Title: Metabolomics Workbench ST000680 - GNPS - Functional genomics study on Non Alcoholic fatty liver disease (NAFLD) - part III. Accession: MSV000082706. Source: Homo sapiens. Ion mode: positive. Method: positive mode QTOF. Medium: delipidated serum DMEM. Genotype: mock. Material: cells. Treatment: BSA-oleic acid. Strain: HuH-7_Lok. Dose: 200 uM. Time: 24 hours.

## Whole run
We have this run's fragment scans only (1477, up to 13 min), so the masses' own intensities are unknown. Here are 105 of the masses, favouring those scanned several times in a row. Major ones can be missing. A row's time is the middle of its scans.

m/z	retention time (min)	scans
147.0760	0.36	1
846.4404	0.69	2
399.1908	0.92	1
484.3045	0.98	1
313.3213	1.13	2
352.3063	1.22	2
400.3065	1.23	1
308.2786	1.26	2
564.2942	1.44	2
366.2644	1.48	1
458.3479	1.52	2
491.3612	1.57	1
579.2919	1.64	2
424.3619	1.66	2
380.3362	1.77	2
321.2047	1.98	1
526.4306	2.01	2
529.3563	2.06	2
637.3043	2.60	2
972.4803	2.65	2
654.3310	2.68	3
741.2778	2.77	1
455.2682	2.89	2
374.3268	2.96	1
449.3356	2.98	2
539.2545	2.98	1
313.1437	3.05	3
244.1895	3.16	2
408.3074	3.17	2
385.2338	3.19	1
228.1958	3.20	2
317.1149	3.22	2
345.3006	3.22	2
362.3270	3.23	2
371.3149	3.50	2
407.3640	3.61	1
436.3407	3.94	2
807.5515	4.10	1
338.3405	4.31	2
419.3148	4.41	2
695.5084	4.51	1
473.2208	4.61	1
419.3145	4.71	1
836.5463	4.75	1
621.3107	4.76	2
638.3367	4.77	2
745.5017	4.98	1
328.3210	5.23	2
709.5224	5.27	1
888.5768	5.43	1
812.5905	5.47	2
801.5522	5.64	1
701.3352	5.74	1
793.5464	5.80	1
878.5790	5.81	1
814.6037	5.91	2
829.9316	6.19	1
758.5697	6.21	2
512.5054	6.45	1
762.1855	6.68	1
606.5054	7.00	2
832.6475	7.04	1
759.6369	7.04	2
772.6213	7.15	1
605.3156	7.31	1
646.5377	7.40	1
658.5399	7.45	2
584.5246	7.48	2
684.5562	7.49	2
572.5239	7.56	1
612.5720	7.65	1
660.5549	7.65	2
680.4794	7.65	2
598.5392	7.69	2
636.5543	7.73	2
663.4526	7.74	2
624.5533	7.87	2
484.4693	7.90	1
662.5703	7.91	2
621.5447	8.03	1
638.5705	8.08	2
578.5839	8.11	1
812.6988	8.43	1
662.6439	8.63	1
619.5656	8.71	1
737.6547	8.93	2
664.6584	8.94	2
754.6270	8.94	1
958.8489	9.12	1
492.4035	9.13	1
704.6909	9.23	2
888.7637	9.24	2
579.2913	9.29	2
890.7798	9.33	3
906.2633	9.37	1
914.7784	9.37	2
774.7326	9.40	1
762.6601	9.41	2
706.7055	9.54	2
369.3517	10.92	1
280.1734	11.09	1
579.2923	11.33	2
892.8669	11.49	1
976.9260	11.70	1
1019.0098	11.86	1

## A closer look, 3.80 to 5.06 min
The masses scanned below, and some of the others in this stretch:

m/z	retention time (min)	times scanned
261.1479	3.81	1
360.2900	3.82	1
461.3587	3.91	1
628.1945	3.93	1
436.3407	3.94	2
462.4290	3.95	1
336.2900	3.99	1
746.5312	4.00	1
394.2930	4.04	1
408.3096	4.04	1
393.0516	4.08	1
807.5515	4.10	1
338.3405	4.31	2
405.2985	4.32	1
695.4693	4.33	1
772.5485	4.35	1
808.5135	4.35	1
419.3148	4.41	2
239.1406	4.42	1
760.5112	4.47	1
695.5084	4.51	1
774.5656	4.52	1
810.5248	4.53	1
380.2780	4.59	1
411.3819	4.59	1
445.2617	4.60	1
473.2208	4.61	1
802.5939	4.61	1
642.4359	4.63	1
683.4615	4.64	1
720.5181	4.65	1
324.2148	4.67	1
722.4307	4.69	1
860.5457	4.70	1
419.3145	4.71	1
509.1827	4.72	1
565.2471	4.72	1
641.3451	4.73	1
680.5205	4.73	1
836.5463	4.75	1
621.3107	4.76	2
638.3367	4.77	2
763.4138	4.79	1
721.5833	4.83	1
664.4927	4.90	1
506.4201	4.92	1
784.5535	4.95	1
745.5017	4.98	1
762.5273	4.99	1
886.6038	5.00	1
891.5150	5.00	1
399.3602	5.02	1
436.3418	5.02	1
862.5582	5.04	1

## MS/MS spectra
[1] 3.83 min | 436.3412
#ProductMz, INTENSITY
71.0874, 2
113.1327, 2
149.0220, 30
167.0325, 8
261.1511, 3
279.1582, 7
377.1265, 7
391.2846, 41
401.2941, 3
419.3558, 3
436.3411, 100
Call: Best ion formula, uncertain: C26H46NO4+. This ion alone may not settle the call.
Fragment ions:
- 436.3411 C26H46NO4+ (precursor)
- 391.2846 C24H39O4+ (C2H7N lost)
- 279.1582 C16H23O4+ (C10H23N lost)
- 113.1327 C8H17+

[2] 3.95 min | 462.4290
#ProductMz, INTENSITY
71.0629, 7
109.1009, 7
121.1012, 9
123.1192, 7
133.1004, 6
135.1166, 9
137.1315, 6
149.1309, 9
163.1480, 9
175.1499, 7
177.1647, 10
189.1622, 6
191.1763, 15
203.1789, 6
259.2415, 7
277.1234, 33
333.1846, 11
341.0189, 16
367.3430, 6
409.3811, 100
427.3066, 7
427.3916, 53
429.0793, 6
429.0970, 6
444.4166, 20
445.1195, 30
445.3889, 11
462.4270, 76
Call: C30H56NO2+; most likely C30H52O2 as [M+NH4]+. No structure assigned.
Fragment ions:
- 462.4270 C30H56NO2+ (precursor)
- 427.3916 C30H51O+ (H2O + NH3 lost)
- 409.3811 C30H49+ (2 H2O + NH3 lost)
- 259.2415 C19H31+
- 203.1789 C15H23+
- 177.1647 C13H21+
- 163.1480 C12H19+
- 137.1315 C10H17+
- 135.1166 C10H15+
- 133.1004 C10H13+
- 121.1012 C9H13+
- 109.1009 C8H13+
Candidates for C30H52O2 [M+NH4]+, with the chance of each:
- Dammarenediol II, CC(C)=CCCC(C)(O)C1CCC2(C)C1CCC1C3(C)CCC(O)C(C)(C)C3CCC12C (0.08)
- lupan-3beta,20-diol, CC(C)(O)C1CCC2(C)CCC3(C)C(CCC4C5(C)CCC(O)C(C)(C)C5CCC43C)C12 (0.04)
- Hopane-3beta,22-diol, CC(C)(O)C1CCC2(C)C1CCC1(C)C2CCC2C3(C)CCC(O)C(C)(C)C3CCC21C (0.03)
- none of these (0.85)

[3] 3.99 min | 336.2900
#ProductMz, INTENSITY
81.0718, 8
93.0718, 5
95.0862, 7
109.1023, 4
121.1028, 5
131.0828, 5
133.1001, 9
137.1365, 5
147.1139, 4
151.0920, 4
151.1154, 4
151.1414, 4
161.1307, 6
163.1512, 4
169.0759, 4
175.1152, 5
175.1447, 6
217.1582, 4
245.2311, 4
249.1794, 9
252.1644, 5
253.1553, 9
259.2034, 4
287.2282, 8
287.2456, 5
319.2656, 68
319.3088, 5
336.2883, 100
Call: Composition C21H38NO2+; not identified further. This scan alone may not settle the call.

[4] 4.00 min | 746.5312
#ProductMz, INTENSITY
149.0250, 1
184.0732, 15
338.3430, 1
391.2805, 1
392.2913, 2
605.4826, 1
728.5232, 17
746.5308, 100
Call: Probably PC 32:2;O, C40H76NO9P, as [M+H]+.
Fragment ions:
- 746.5308 C40H77NO9P+ (precursor)
- 728.5232 C40H75NO8P+ (H2O lost)
- 392.2913 C20H43NO4P+
- 338.3430 C22H44NO+
- 184.0732 C5H15NO4P+

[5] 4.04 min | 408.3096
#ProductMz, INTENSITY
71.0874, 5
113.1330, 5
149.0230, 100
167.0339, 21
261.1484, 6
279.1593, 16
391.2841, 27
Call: C24H42NO4+; most likely C24H38O4 as [M+NH4]+. No structure assigned. Class: Benzene and substituted derivatives.
Fragment ions:
- 391.2841 C24H39O4+ (NH3 lost)
- 279.1593 C16H23O4+ (C8H19N lost)
- 167.0339 C8H7O4+
- 149.0230 C8H5O3+
- 113.1330 C8H17+

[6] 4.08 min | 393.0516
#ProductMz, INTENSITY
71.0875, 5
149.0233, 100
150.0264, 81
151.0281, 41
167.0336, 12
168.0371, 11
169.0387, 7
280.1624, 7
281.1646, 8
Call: Candidate ion formulas, none certain: C11H13N4O12+, score 0.15.

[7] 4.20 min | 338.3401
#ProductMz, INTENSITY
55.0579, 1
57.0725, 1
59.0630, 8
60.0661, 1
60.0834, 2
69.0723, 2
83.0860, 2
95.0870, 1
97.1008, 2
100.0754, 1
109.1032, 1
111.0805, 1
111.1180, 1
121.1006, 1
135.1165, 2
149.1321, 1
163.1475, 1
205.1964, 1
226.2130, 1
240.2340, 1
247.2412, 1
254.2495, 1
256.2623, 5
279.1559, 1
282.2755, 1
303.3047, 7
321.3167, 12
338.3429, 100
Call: A weak lead: FA 22:1 amide, C22H43NO, [M+H]+.
Fragment ions:
- 338.3429 C22H44NO+ (precursor)
- 321.3167 C22H41O+ (NH3 lost)
- 303.3047 C22H39+ (H2O + NH3 lost)
- 256.2623 C16H34NO+ (C6H10 lost)
- 254.2495 C16H32NO+ (C6H12 lost)
- 163.1475 C12H19+
- 149.1321 C11H17+
- 135.1165 C10H15+
- 121.1006 C9H13+
- 111.0805 C7H11O+
- 100.0754 C5H10NO+
- 97.1008 C7H13+
- 83.0860 C6H11+

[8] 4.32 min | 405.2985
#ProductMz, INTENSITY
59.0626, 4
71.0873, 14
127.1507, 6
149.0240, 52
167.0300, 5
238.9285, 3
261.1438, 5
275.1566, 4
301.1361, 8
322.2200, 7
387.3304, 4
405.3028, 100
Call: C25H41O4+; most likely C25H40O4 as [M+H]+. No structure assigned. Class: Benzene and substituted derivatives.
Fragment ions:
- 405.3028 C25H41O4+ (precursor)
- 149.0240 C8H5O3+

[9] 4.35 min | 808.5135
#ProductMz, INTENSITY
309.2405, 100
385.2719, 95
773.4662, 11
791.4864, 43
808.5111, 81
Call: Best ion formula, uncertain: C44H75NO10P+.
Fragment ions:
- 808.5111 C44H75NO10P+ (precursor)
- 791.4864 C44H72O10P+ (NH3 lost)
- 309.2405 C19H33O3+

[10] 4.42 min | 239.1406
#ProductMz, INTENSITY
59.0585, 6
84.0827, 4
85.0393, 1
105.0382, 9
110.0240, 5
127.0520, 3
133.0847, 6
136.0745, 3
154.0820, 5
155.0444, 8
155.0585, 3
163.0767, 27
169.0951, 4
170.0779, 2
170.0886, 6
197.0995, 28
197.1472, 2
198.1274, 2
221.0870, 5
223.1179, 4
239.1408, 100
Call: Fragments with one fitting formula: 110.0240 C5H4NO2+, 85.0393 C3H5N2O+.

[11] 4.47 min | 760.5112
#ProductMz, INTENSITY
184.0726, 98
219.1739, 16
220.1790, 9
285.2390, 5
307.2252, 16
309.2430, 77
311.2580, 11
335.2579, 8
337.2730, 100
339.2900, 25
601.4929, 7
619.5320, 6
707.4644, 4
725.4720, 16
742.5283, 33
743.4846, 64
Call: Composition C40H75NO10P+; not identified further. Class: Glycerophospholipids.
Fragment ions:
- 743.4846 C40H72O10P+ (NH3 lost)
- 725.4720 C40H70O9P+ (H2O + NH3 lost)
- 707.4644 C40H68O8P+ (2 H2O + NH3 lost)
- 619.5320 C39H71O5+ (CH4NO5P lost)
- 601.4929 C35H70O5P+ (C5H5NO5 lost)
- 339.2900 C21H39O3+
- 337.2730 C21H37O3+
- 335.2579 C21H35O3+
- 311.2580 C19H35O3+
- 309.2430 C19H33O3+
- 307.2252 C19H31O3+
- 219.1739 C15H23O+
- 184.0726 C5H15NO4P+

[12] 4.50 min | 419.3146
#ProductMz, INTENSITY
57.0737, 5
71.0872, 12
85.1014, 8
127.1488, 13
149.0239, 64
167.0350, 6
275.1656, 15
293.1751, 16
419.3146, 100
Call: [M+H]+ of C26H42O4; probably Diisononyl phthalate, CC(C)CCCCCCOC(=O)c1ccccc1C(=O)OCCCCCCC(C)C or a near isomer. Class: Benzene and substituted derivatives.
Fragment ions:
- 419.3146 C26H43O4+ (precursor)
- 293.1751 C17H25O4+ (C9H18 lost)
- 275.1656 C17H23O3+ (C9H20O lost)
- 167.0350 C8H7O4+
- 149.0239 C8H5O3+
- 127.1488 C9H19+
- 85.1014 C6H13+

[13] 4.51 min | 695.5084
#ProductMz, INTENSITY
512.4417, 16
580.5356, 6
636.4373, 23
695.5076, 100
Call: [M+Na]+ of SM 32:2;O2, C37H73N2O6P.
Fragment ions:
- 695.5076 C37H73N2NaO6P+ (precursor)
- 636.4373 C34H64NNaO6P+ (C3H9N lost)

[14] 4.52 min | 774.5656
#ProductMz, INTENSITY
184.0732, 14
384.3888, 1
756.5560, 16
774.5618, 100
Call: A weak lead: PS O-36:2, C42H80NO9P, [M+H]+.
Fragment ions:
- 774.5618 C42H81NO9P+ (precursor)
- 756.5560 C42H79NO8P+ (H2O lost)
- 184.0732 C5H15NO4P+

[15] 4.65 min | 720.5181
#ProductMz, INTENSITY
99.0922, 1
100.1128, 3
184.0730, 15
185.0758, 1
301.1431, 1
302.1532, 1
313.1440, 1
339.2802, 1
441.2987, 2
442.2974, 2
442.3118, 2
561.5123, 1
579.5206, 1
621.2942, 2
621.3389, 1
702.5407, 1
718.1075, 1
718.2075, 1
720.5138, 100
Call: Fragments with one fitting formula: 100.1128 C6H14N+, 99.0922 C5H11N2+.

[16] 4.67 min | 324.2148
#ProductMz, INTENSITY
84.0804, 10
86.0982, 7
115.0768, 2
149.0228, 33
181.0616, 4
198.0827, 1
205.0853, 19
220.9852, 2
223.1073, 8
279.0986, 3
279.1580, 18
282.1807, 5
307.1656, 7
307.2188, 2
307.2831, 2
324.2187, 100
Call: Best ion formula, uncertain: C18H30NO4+. This scan alone may not settle the call.
Fragment ions:
- 324.2187 C18H30NO4+ (precursor)
- 282.1807 C16H26O4+•
- 279.1580 C16H23O4+ (C2H7N lost)
- 149.0228 C8H5O3+
- 84.0804 C5H10N+
Candidates for C18H26O4 [M+NH4]+, with the chance of each:
- Dipentyl phthalate, CCCCCOC(=O)c1ccccc1C(=O)OCCCCC (0.07)
- 1-O-butyl 4-O-hexyl benzene-1,4-dicarboxylate, CCCCCCOC(=O)c1ccc(C(=O)OCCCC)cc1 (0.04)
- none of these (0.89)

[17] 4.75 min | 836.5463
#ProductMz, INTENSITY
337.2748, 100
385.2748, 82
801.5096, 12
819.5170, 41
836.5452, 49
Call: C46H79NO10P+; most likely C46H75O10P as [M+NH4]+. No structure assigned. Class: Glycerophospholipids.
Fragment ions:
- 836.5452 C46H79NO10P+ (precursor)
- 819.5170 C46H76O10P+ (NH3 lost)
- 801.5096 C46H74O9P+ (H2O + NH3 lost)
- 385.2748 C25H37O3+
- 337.2748 C21H37O3+

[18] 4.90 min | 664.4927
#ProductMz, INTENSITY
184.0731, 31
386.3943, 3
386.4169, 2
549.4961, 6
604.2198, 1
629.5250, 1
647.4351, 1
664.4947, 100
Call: phosphatidylcholine; PC 27:0; C35H70NO8P; [M+H]+.
Fragment ions:
- 664.4947 C35H71NO8P+ (precursor)
- 184.0731 C5H15NO4P+

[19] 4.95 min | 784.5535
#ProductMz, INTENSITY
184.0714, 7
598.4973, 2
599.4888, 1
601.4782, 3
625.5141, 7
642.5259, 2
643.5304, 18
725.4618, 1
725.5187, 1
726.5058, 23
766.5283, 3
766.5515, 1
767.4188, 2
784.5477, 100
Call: Composition C43H79NO9P+; not identified further. Class: Glycerophospholipids.
Fragment ions:
- 784.5477 C43H79NO9P+ (precursor)
- 726.5058 C40H73NO8P+ (C3H6O lost)
- 643.5304 C41H71O5+ (C2H8NO4P lost)

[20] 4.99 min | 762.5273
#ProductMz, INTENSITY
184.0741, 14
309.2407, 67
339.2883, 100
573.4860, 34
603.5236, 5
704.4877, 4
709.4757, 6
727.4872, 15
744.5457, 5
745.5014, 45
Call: Lipid: PG 34:3 (C40H73O10P, [M+NH4]+).
Fragment ions:
- 745.5014 C40H74O10P+ (NH3 lost)
- 727.4872 C40H72O9P+ (H2O + NH3 lost)
- 709.4757 C40H70O8P+ (2 H2O + NH3 lost)
- 704.4877 C37H71NO9P+ (C3H6O lost)
- 573.4860 C37H65O4+
- 339.2883 C21H39O3+
- 309.2407 C19H33O3+

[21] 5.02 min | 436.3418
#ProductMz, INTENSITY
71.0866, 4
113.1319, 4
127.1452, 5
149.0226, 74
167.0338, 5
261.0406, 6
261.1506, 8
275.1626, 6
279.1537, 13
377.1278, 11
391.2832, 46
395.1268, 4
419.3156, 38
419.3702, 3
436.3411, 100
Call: C26H46NO4+; most likely C26H42O4 as [M+NH4]+. No structure assigned. Class: Benzene and substituted derivatives.
Fragment ions:
- 436.3411 C26H46NO4+ (precursor)
- 419.3156 C26H43O4+ (NH3 lost)
- 391.2832 C24H39O4+ (C2H7N lost)
- 167.0338 C8H7O4+
- 149.0226 C8H5O3+
- 113.1319 C8H17+
- 71.0866 C5H11+

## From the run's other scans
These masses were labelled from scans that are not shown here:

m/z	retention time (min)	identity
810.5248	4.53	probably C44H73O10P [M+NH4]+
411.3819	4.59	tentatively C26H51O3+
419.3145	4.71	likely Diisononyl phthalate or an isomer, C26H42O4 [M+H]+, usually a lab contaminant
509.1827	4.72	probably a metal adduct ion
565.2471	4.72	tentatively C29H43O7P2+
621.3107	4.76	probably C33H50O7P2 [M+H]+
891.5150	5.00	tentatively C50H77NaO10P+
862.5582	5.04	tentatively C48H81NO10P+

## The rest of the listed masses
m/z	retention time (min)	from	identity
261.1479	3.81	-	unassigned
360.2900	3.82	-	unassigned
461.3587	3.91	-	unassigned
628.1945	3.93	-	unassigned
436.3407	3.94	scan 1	tentatively C26H46NO4+
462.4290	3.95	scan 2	probably C30H52O2 [M+NH4]+
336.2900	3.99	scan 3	probably C21H38NO2+
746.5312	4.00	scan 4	likely PC 32:2;O, C40H76NO9P [M+H]+
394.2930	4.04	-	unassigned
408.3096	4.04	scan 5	probably C24H38O4 [M+NH4]+
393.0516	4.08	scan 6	unassigned
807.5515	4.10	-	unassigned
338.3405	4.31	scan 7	tentatively FA 22:1 amide, C22H43NO [M+H]+, usually a lab contaminant
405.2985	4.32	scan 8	probably C25H40O4 [M+H]+
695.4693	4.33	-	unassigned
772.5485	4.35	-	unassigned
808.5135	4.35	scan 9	tentatively C44H75NO10P+
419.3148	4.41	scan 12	likely Diisononyl phthalate or an isomer, C26H42O4 [M+H]+, usually a lab contaminant
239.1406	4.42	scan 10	unassigned
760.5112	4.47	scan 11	C40H75NO10P+
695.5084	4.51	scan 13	SM 32:2;O2, C37H73N2O6P [M+Na]+
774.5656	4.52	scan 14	tentatively PS O-36:2, C42H80NO9P [M+H]+
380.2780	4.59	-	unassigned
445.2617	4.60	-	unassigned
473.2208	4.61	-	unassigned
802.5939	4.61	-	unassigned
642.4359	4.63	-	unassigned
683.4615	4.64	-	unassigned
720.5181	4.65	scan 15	unassigned
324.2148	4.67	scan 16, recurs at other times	tentatively C18H30NO4+ (perhaps background, or a peak's tail)
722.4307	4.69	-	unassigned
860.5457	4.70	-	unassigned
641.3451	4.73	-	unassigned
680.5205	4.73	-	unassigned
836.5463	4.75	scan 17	probably C46H75O10P [M+NH4]+
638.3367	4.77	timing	probably [M+NH4]+ of the molecule that gives 621.3107 (C33H50O7P2)
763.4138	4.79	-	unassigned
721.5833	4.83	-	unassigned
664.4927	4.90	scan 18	PC 27:0, C35H70NO8P [M+H]+
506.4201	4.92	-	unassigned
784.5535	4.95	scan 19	C43H79NO9P+
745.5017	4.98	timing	probably [M+H]+ of the molecule that gives 762.5273 (PG 34:3 or its isomer BMP)
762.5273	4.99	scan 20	PG 34:3 or its isomer BMP, C40H73O10P [M+NH4]+
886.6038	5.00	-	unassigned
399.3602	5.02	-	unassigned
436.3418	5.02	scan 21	probably C26H42O4 [M+NH4]+

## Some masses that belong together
- At 4.76 min, 2 masses probably come from one molecule, C33H50O7P2: 621.3107 [M+H]+ and 638.3367 [M+NH4]+.
- At 4.99 min, 2 masses probably come from one molecule, PG 34:3 or its isomer BMP (C40H73O10P): 762.5273 [M+NH4]+ and 745.5017 [M+H]+.